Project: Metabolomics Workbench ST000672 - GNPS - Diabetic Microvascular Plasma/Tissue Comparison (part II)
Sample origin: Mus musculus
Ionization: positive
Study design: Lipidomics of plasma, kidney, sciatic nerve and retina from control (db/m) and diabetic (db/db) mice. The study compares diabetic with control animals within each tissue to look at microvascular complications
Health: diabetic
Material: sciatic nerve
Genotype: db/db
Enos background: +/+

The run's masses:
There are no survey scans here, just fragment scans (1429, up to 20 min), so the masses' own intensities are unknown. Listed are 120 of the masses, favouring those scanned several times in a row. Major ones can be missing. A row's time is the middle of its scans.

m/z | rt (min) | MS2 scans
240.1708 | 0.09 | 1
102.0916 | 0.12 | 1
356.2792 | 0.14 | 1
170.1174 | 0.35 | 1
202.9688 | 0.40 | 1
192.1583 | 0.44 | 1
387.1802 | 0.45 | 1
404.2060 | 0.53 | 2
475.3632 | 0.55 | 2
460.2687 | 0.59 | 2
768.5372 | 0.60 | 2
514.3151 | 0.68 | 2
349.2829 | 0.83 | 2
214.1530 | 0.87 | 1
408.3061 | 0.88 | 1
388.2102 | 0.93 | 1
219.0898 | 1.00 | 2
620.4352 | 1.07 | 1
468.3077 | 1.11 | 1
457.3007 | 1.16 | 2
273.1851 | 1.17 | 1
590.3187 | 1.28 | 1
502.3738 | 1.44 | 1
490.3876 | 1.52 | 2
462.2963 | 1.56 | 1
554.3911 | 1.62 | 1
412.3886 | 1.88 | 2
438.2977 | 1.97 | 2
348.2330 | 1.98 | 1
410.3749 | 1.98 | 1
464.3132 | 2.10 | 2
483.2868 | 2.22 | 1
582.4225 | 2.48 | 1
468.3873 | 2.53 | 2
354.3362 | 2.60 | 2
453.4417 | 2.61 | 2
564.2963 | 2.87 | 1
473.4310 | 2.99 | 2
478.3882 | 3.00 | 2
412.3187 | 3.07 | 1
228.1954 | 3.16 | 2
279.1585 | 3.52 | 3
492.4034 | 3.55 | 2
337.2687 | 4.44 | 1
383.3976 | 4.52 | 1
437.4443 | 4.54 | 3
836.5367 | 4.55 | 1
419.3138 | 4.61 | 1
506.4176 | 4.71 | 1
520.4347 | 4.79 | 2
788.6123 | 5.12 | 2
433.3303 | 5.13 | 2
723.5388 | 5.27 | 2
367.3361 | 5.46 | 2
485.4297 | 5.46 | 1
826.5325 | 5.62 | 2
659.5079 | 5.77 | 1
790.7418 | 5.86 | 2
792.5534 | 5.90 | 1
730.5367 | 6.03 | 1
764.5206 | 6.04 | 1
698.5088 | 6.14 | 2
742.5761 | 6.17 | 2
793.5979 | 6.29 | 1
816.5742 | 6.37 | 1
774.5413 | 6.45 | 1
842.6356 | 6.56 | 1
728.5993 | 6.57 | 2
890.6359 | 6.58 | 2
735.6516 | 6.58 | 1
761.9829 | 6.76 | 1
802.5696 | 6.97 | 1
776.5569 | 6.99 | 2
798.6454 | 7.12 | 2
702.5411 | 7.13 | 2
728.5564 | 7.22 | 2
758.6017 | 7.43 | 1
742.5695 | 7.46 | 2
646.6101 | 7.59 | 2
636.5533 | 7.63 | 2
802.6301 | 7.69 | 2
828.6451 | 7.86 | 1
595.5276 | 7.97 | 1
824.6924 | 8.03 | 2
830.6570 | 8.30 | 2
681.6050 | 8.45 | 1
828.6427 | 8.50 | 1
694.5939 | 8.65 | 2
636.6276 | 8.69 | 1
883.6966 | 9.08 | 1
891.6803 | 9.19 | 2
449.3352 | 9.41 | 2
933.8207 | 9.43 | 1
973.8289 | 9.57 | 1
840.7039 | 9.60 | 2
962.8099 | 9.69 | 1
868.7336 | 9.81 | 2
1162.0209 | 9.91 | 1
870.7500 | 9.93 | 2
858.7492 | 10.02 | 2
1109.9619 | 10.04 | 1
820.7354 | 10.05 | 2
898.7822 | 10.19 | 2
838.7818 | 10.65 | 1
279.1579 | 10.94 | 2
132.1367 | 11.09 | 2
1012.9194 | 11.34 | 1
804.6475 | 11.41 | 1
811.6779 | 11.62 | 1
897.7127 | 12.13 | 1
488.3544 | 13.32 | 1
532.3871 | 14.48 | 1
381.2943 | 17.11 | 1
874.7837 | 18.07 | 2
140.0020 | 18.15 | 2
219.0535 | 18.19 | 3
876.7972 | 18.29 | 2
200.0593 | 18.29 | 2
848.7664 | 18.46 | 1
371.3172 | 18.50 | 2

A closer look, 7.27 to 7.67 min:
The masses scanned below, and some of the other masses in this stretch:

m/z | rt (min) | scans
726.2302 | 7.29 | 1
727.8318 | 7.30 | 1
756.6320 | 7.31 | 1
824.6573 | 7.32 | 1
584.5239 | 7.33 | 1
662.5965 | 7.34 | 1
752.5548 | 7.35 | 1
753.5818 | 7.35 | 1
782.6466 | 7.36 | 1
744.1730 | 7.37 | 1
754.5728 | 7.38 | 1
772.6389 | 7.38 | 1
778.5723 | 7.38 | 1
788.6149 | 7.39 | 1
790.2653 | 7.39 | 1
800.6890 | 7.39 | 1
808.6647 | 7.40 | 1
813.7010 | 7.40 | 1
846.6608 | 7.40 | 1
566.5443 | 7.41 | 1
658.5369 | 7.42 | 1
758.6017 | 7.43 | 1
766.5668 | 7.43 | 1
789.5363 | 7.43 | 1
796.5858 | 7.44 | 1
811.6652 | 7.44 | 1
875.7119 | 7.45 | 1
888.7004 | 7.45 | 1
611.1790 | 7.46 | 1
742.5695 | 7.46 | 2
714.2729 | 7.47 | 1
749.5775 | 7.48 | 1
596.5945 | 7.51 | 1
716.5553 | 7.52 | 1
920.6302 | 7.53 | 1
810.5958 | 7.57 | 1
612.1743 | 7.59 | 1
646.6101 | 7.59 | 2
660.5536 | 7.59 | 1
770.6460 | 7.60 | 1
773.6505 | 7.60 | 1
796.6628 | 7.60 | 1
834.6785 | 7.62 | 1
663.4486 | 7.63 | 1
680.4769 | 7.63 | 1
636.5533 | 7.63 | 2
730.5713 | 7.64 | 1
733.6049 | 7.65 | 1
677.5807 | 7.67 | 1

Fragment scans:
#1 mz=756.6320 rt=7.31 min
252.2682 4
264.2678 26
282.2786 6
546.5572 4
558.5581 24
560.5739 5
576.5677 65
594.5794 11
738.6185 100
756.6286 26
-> Composition C44H86NO8+; not identified further.
Annotated peaks:
- 756.6286 precursor
- 594.5794 C38H76NO3+ (loss of C6H10O5)
- 576.5677 C38H74NO2+ (loss of C6H12O6)
- 560.5739 C38H74NO+ (loss of C6H12O7)
- 558.5581 C38H72NO+ (loss of C6H14O7)
- 546.5572 C37H72NO+
- 282.2786 C18H36NO+
- 264.2678 C18H34N+
- 252.2682 C17H34N+

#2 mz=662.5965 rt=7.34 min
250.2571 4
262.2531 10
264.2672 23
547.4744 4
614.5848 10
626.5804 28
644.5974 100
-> Likely inorganic or metal-containing ion.

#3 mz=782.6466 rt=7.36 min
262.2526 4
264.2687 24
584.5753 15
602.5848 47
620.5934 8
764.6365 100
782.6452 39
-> Composition C46H88NO8+; not identified further. Likely class: Sphingolipids.
Annotated peaks:
- 782.6452 precursor
- 764.6365 C46H86NO7+ (loss of H2O)
- 620.5934 C40H78NO3+ (loss of C6H10O5)
- 602.5848 C40H76NO2+ (loss of C6H12O6)
- 584.5753 C40H74NO+ (loss of C6H14O7)
- 264.2687 C18H34N+

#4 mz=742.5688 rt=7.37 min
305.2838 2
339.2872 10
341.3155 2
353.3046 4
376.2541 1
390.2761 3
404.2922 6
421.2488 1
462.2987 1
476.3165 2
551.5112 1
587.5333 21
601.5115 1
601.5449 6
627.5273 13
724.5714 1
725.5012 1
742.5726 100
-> Best ion formula, uncertain: C42H81NO7P+.
Annotated peaks:
- 742.5726 precursor
- 476.3165 C24H47NO6P+
- 462.2987 C23H45NO6P+
- 390.2761 C20H41NO4P+
- 353.3046 C22H41O3+
- 339.2872 C21H39O3+
- 305.2838 C21H37O+

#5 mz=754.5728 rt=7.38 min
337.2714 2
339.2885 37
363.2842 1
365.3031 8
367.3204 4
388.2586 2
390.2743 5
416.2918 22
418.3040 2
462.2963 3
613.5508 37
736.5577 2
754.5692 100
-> Lipid PE O-38:4 (C43H80NO7P, [M+H]+); chains and positions are not fixed.
Annotated peaks:
- 754.5692 precursor
- 462.2963 C23H45NO6P+
- 416.2918 C22H43NO4P+
- 390.2743 C20H41NO4P+
- 388.2586 C20H39NO4P+
- 367.3204 C23H43O3+
- 365.3031 C23H41O3+
- 339.2885 C21H39O3+
- 337.2714 C21H37O3+

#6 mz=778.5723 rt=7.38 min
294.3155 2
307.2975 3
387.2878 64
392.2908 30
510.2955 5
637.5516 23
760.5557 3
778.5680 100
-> Tentatively the lipid PE O-40:6 (C45H80NO7P, [M+H]+).
Annotated peaks:
- 778.5680 precursor
- 510.2955 C27H45NO6P+
- 392.2908 C20H43NO4P+
- 387.2878 C25H39O3+
- 307.2975 C21H39O+

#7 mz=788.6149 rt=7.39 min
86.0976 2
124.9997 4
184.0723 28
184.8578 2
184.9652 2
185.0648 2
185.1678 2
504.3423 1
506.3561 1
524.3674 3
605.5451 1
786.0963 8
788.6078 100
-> Level 3: PC 36:1 | C44H86NO8P | [M+H]+.
Annotated peaks:
- 788.6078 precursor
- 524.3674 C26H55NO7P+
- 504.3423 C26H51NO6P+
- 184.0723 C5H15NO4P+
- 124.9997 C2H6O4P+

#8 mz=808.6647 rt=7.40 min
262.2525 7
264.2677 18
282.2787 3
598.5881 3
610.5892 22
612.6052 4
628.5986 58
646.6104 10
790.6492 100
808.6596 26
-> Composition C48H90NO8+; not identified further.

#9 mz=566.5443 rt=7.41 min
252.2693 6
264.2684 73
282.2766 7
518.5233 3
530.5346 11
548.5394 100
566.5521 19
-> Tentatively the lipid Cer 36:1;O2 (C36H71NO3, [M+H]+).
Annotated peaks:
- 566.5521 precursor
- 548.5394 C36H70NO2+ (loss of H2O)
- 264.2684 C18H34N+
- 252.2693 C17H34N+

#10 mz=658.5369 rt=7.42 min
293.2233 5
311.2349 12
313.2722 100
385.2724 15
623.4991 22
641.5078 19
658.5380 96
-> Lipid: DG 16:0_22:6 (C41H68O5, [M+NH4]+).
Annotated peaks:
- 658.5380 precursor
- 623.4991 C41H67O4+ (loss of H2O + NH3)
- 385.2724 C25H37O3+
- 313.2722 C19H37O3+
- 311.2349 C22H31O+

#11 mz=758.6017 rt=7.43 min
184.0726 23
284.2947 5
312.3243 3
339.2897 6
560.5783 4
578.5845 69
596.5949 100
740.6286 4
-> Formula candidates: C43H85NO7P+, score 0.84. Top candidate: [M+H]+ of C43H84NO7P. Assuming C43H85NO7P+: fragments: 596.5949 C38H78NO3+, 578.5845 C38H76NO2+, 339.2897 C21H39O3+, 284.2947 C18H38NO+, 184.0726 C5H15NO4P+. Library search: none.

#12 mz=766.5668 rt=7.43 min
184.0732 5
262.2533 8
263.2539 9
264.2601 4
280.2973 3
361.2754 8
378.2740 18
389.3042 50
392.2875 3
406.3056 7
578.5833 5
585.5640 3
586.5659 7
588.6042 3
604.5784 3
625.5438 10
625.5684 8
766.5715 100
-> Composition C44H81NO7P+; not identified further. Likely class: Glycerophospholipids.
Annotated peaks:
- 766.5715 precursor
- 625.5684 C39H78O3P+ (loss of C5H3NO4)
- 588.6042 C40H78NO+ (loss of C4H3O6P)
- 585.5640 C40H73O2+ (loss of C4H8NO5P)
- 578.5833 C38H76NO2+ (loss of C6H5O5P)
- 406.3056 C21H45NO4P+
- 389.3042 C25H41O3+
- 378.2740 C19H41NO4P+
- 361.2754 C23H37O3+
- 262.2533 C18H32N+
- 184.0732 C5H15NO4P+

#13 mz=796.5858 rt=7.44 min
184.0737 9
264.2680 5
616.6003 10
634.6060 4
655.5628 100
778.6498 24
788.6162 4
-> Composition C45H83NO8P+; not identified further. Likely class: Glycerophospholipids.
Annotated peaks:
- 655.5628 C43H75O4+ (loss of C2H8NO4P)
- 616.6003 C41H78NO2+ (loss of C4H5O6P)
- 264.2680 C18H34N+
- 184.0737 C5H15NO4P+

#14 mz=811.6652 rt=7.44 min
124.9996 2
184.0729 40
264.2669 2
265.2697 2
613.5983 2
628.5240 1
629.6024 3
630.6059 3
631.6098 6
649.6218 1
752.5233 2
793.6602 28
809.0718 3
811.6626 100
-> SM 42:3;O2, C47H91N2O6P, [M+H]+; sphingomyelin by its class-specific fragments.
Annotated peaks:
- 811.6626 precursor
- 793.6602 C47H90N2O5P+ (loss of H2O)
- 264.2669 C18H34N+
- 184.0729 C5H15NO4P+
- 124.9996 C2H6O4P+

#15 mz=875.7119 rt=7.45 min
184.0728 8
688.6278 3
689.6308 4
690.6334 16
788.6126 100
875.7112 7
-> Tentatively the lipid PC 41:1 (C49H96NO8P, [M+NH4]+).
Annotated peaks:
- 875.7112 precursor
- 788.6126 C44H87NO8P+ (loss of C5H13N)
- 184.0728 C5H15NO4P+

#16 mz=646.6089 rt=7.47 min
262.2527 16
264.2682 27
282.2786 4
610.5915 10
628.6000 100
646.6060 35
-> C42H80NO3+; most likely C42H79NO3 as [M+H]+. No structure assigned. Likely class: Sphingolipids.
Annotated peaks:
- 646.6060 precursor
- 628.6000 C42H78NO2+ (loss of H2O)
- 610.5915 C42H76NO+ (loss of 2 H2O)
- 264.2682 C18H34N+
- 262.2527 C18H32N+

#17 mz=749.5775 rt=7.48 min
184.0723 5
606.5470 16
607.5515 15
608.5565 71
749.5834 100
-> Formula candidates: C40H82N2O8P+, score 0.38. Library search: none.

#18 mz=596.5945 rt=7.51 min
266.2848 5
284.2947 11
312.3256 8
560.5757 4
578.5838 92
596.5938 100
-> [M+H]+ of Cer 38:0;O2, C38H77NO3; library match, given at the level the spectrum supports. Class: ceramide.
Annotated peaks:
- 596.5938 precursor
- 578.5838 C38H76NO2+ (loss of H2O)
- 560.5757 C38H74NO+ (loss of 2 H2O)
- 312.3256 C20H42NO+
- 284.2947 C18H38NO+
- 266.2848 C18H36N+

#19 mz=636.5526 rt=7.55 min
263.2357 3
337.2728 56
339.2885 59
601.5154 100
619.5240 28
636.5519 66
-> [M+NH4]+ of DG 18:1_18:2, C39H70O5 (rule-based lipid annotation).
Annotated peaks:
- 636.5519 precursor
- 601.5154 C39H69O4+ (loss of H2O + NH3)
- 339.2885 C21H39O3+
- 337.2728 C21H37O3+

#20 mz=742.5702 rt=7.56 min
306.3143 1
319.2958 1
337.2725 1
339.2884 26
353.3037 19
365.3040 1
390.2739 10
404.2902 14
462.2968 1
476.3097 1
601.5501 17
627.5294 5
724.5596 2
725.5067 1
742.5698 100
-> C42H81NO7P+; most likely C42H80NO7P as [M+H]+. No structure assigned. Likely class: Glycerophospholipids.
Annotated peaks:
- 742.5698 precursor
- 724.5596 C42H79NO6P+ (loss of H2O)
- 462.2968 C23H45NO6P+
- 404.2902 C21H43NO4P+
- 390.2739 C20H41NO4P+
- 365.3040 C23H41O3+
- 353.3037 C22H41O3+
- 339.2884 C21H39O3+

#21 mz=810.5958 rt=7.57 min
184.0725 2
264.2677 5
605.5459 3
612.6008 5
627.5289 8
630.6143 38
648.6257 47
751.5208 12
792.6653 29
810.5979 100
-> Probably PC 36:1, C44H86NO8P, as [M+Na]+. This ion alone may not settle the call.
Annotated peaks:
- 810.5979 precursor
- 751.5208 C41H77NaO8P+ (loss of C3H9N)
- 612.6008 C40H79NNaO+ (loss of C4H7O7P)

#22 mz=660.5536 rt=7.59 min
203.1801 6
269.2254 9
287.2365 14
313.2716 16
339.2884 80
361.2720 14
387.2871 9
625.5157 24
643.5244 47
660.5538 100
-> [M+NH4]+ of DG 38:5, C41H70O5 (rule-based lipid annotation).
Annotated peaks:
- 660.5538 precursor
- 625.5157 C41H69O4+ (loss of H2O + NH3)
- 387.2871 C25H39O3+
- 361.2720 C23H37O3+
- 339.2884 C21H39O3+
- 313.2716 C19H37O3+
- 287.2365 C20H31O+
- 269.2254 C20H29+
- 203.1801 C15H23+

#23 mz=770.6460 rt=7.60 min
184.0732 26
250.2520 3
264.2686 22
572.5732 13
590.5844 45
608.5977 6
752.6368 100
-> C45H88NO8+; most likely C45H87NO8 as [M+H]+. No structure assigned. Likely class: Sphingolipids.
Annotated peaks:
- 752.6368 C45H86NO7+ (loss of H2O)
- 608.5977 C39H78NO3+ (loss of C6H10O5)
- 590.5844 C39H76NO2+ (loss of C6H12O6)
- 572.5732 C39H74NO+ (loss of C6H14O7)
- 264.2686 C18H34N+

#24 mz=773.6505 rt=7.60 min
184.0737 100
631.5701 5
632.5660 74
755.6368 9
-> SM 39:1;O2, C44H89N2O6P, [M+H]+; sphingomyelin by its class-specific fragments.
Annotated peaks:
- 184.0737 C5H15NO4P+

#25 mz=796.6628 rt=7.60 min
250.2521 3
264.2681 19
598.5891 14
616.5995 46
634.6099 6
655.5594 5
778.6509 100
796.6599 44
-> C47H90NO8+; most likely C47H89NO8 as [M+H]+. No structure assigned. Likely class: Sphingolipids.
Annotated peaks:
- 796.6599 precursor
- 778.6509 C47H88NO7+ (loss of H2O)
- 634.6099 C41H80NO3+ (loss of C6H10O5)
- 616.5995 C41H78NO2+ (loss of C6H12O6)
- 264.2681 C18H34N+

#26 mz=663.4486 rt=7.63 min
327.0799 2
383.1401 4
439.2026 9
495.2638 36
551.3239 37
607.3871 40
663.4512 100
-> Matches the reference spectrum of Tris(2,4-di-tert-butylphenyl)phosphate. Formula C42H63O4P, ion [M+H]+, structure CC(C)(C)c1ccc(OP(=O)(Oc2ccc(C(C)(C)C)cc2C(C)(C)C)Oc2ccc(C(C)(C)C)cc2C(C)(C)C)c(C(C)(C)C)c1. Belongs to Organic phosphoric acids and derivatives.
Annotated peaks:
- 663.4512 precursor
- 607.3871 C38H56O4P+ (loss of C4H8)
- 495.2638 C30H40O4P+ (loss of C12H24)
- 439.2026 C26H32O4P+
- 383.1401 C22H24O4P+

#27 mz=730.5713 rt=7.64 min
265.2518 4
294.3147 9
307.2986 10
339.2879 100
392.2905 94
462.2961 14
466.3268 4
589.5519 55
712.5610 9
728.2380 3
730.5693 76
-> C41H81NO7P+; most likely C41H80NO7P as [M+H]+. No structure assigned. Likely class: Glycerophospholipids.
Annotated peaks:
- 730.5693 precursor
- 712.5610 C41H79NO6P+ (loss of H2O)
- 589.5519 C39H73O3+ (loss of C2H8NO4P)
- 466.3268 C23H49NO6P+
- 462.2961 C23H45NO6P+
- 392.2905 C20H43NO4P+
- 339.2879 C21H39O3+
- 307.2986 C21H39O+
- 294.3147 C20H40N+
- 265.2518 C18H33O+

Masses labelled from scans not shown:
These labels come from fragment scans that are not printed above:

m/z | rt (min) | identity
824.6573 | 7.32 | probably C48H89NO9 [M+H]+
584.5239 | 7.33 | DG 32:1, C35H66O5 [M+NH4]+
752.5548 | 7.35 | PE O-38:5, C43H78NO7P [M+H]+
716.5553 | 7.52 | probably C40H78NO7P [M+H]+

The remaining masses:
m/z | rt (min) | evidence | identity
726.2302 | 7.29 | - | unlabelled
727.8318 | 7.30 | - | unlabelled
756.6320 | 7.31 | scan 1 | C44H86NO8+
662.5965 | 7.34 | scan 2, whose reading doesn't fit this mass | unlabelled
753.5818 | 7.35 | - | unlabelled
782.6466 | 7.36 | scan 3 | C46H88NO8+
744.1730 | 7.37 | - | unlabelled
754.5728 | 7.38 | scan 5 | PE O-38:4, C43H80NO7P [M+H]+
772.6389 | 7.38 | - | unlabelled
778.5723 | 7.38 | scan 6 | tentatively PE O-40:6, C45H80NO7P [M+H]+
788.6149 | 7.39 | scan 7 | PC 36:1, C44H86NO8P [M+H]+
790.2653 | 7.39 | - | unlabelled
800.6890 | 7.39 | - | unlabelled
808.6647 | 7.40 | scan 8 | probably C48H90NO8+
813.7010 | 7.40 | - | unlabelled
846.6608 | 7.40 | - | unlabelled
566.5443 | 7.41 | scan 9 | tentatively Cer 36:1;O2, C36H71NO3 [M+H]+
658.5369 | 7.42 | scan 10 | DG 16:0_22:6, C41H68O5 [M+NH4]+
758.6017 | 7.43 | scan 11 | unlabelled
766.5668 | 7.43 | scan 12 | C44H81NO7P+
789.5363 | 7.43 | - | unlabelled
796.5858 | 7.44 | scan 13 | C45H83NO8P+
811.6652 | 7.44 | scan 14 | SM 42:3;O2, C47H91N2O6P [M+H]+
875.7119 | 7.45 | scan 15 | tentatively PC 41:1, C49H96NO8P [M+NH4]+
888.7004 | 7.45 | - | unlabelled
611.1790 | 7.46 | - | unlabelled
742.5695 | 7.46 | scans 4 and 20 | probably C42H80NO7P [M+H]+
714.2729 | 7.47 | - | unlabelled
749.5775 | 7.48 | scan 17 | unlabelled
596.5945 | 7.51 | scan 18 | putatively Cer 38:0;O2, C38H77NO3 [M+H]+
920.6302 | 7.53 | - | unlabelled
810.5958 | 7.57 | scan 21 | likely PC 36:1, C44H86NO8P [M+Na]+
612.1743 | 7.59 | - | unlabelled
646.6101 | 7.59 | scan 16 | probably C42H79NO3 [M+H]+
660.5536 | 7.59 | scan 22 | DG 38:5, C41H70O5 [M+NH4]+
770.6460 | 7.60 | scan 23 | probably C45H87NO8 [M+H]+
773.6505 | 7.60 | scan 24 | SM 39:1;O2, C44H89N2O6P [M+H]+
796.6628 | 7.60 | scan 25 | probably C47H89NO8 [M+H]+
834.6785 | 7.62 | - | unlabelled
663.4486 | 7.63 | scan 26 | putatively Tris(2,4-di-tert-butylphenyl)phosphate, C42H63O4P [M+H]+, usually a lab contaminant
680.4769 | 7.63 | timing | probably [M+NH4]+ of the molecule that gives 663.4486 (putatively Tris(2,4-di-tert-butylphenyl)phosphate), usually a lab contaminant
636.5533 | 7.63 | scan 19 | DG 18:1_18:2, C39H70O5 [M+NH4]+
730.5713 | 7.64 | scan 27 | probably C41H80NO7P [M+H]+
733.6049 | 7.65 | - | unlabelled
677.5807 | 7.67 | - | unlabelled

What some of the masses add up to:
- At 7.63 min, 2 masses probably come from one molecule, putatively Tris(2,4-di-tert-butylphenyl)phosphate (C42H63O4P), usually a lab contaminant: 663.4486 [M+H]+ and 680.4769 [M+NH4]+.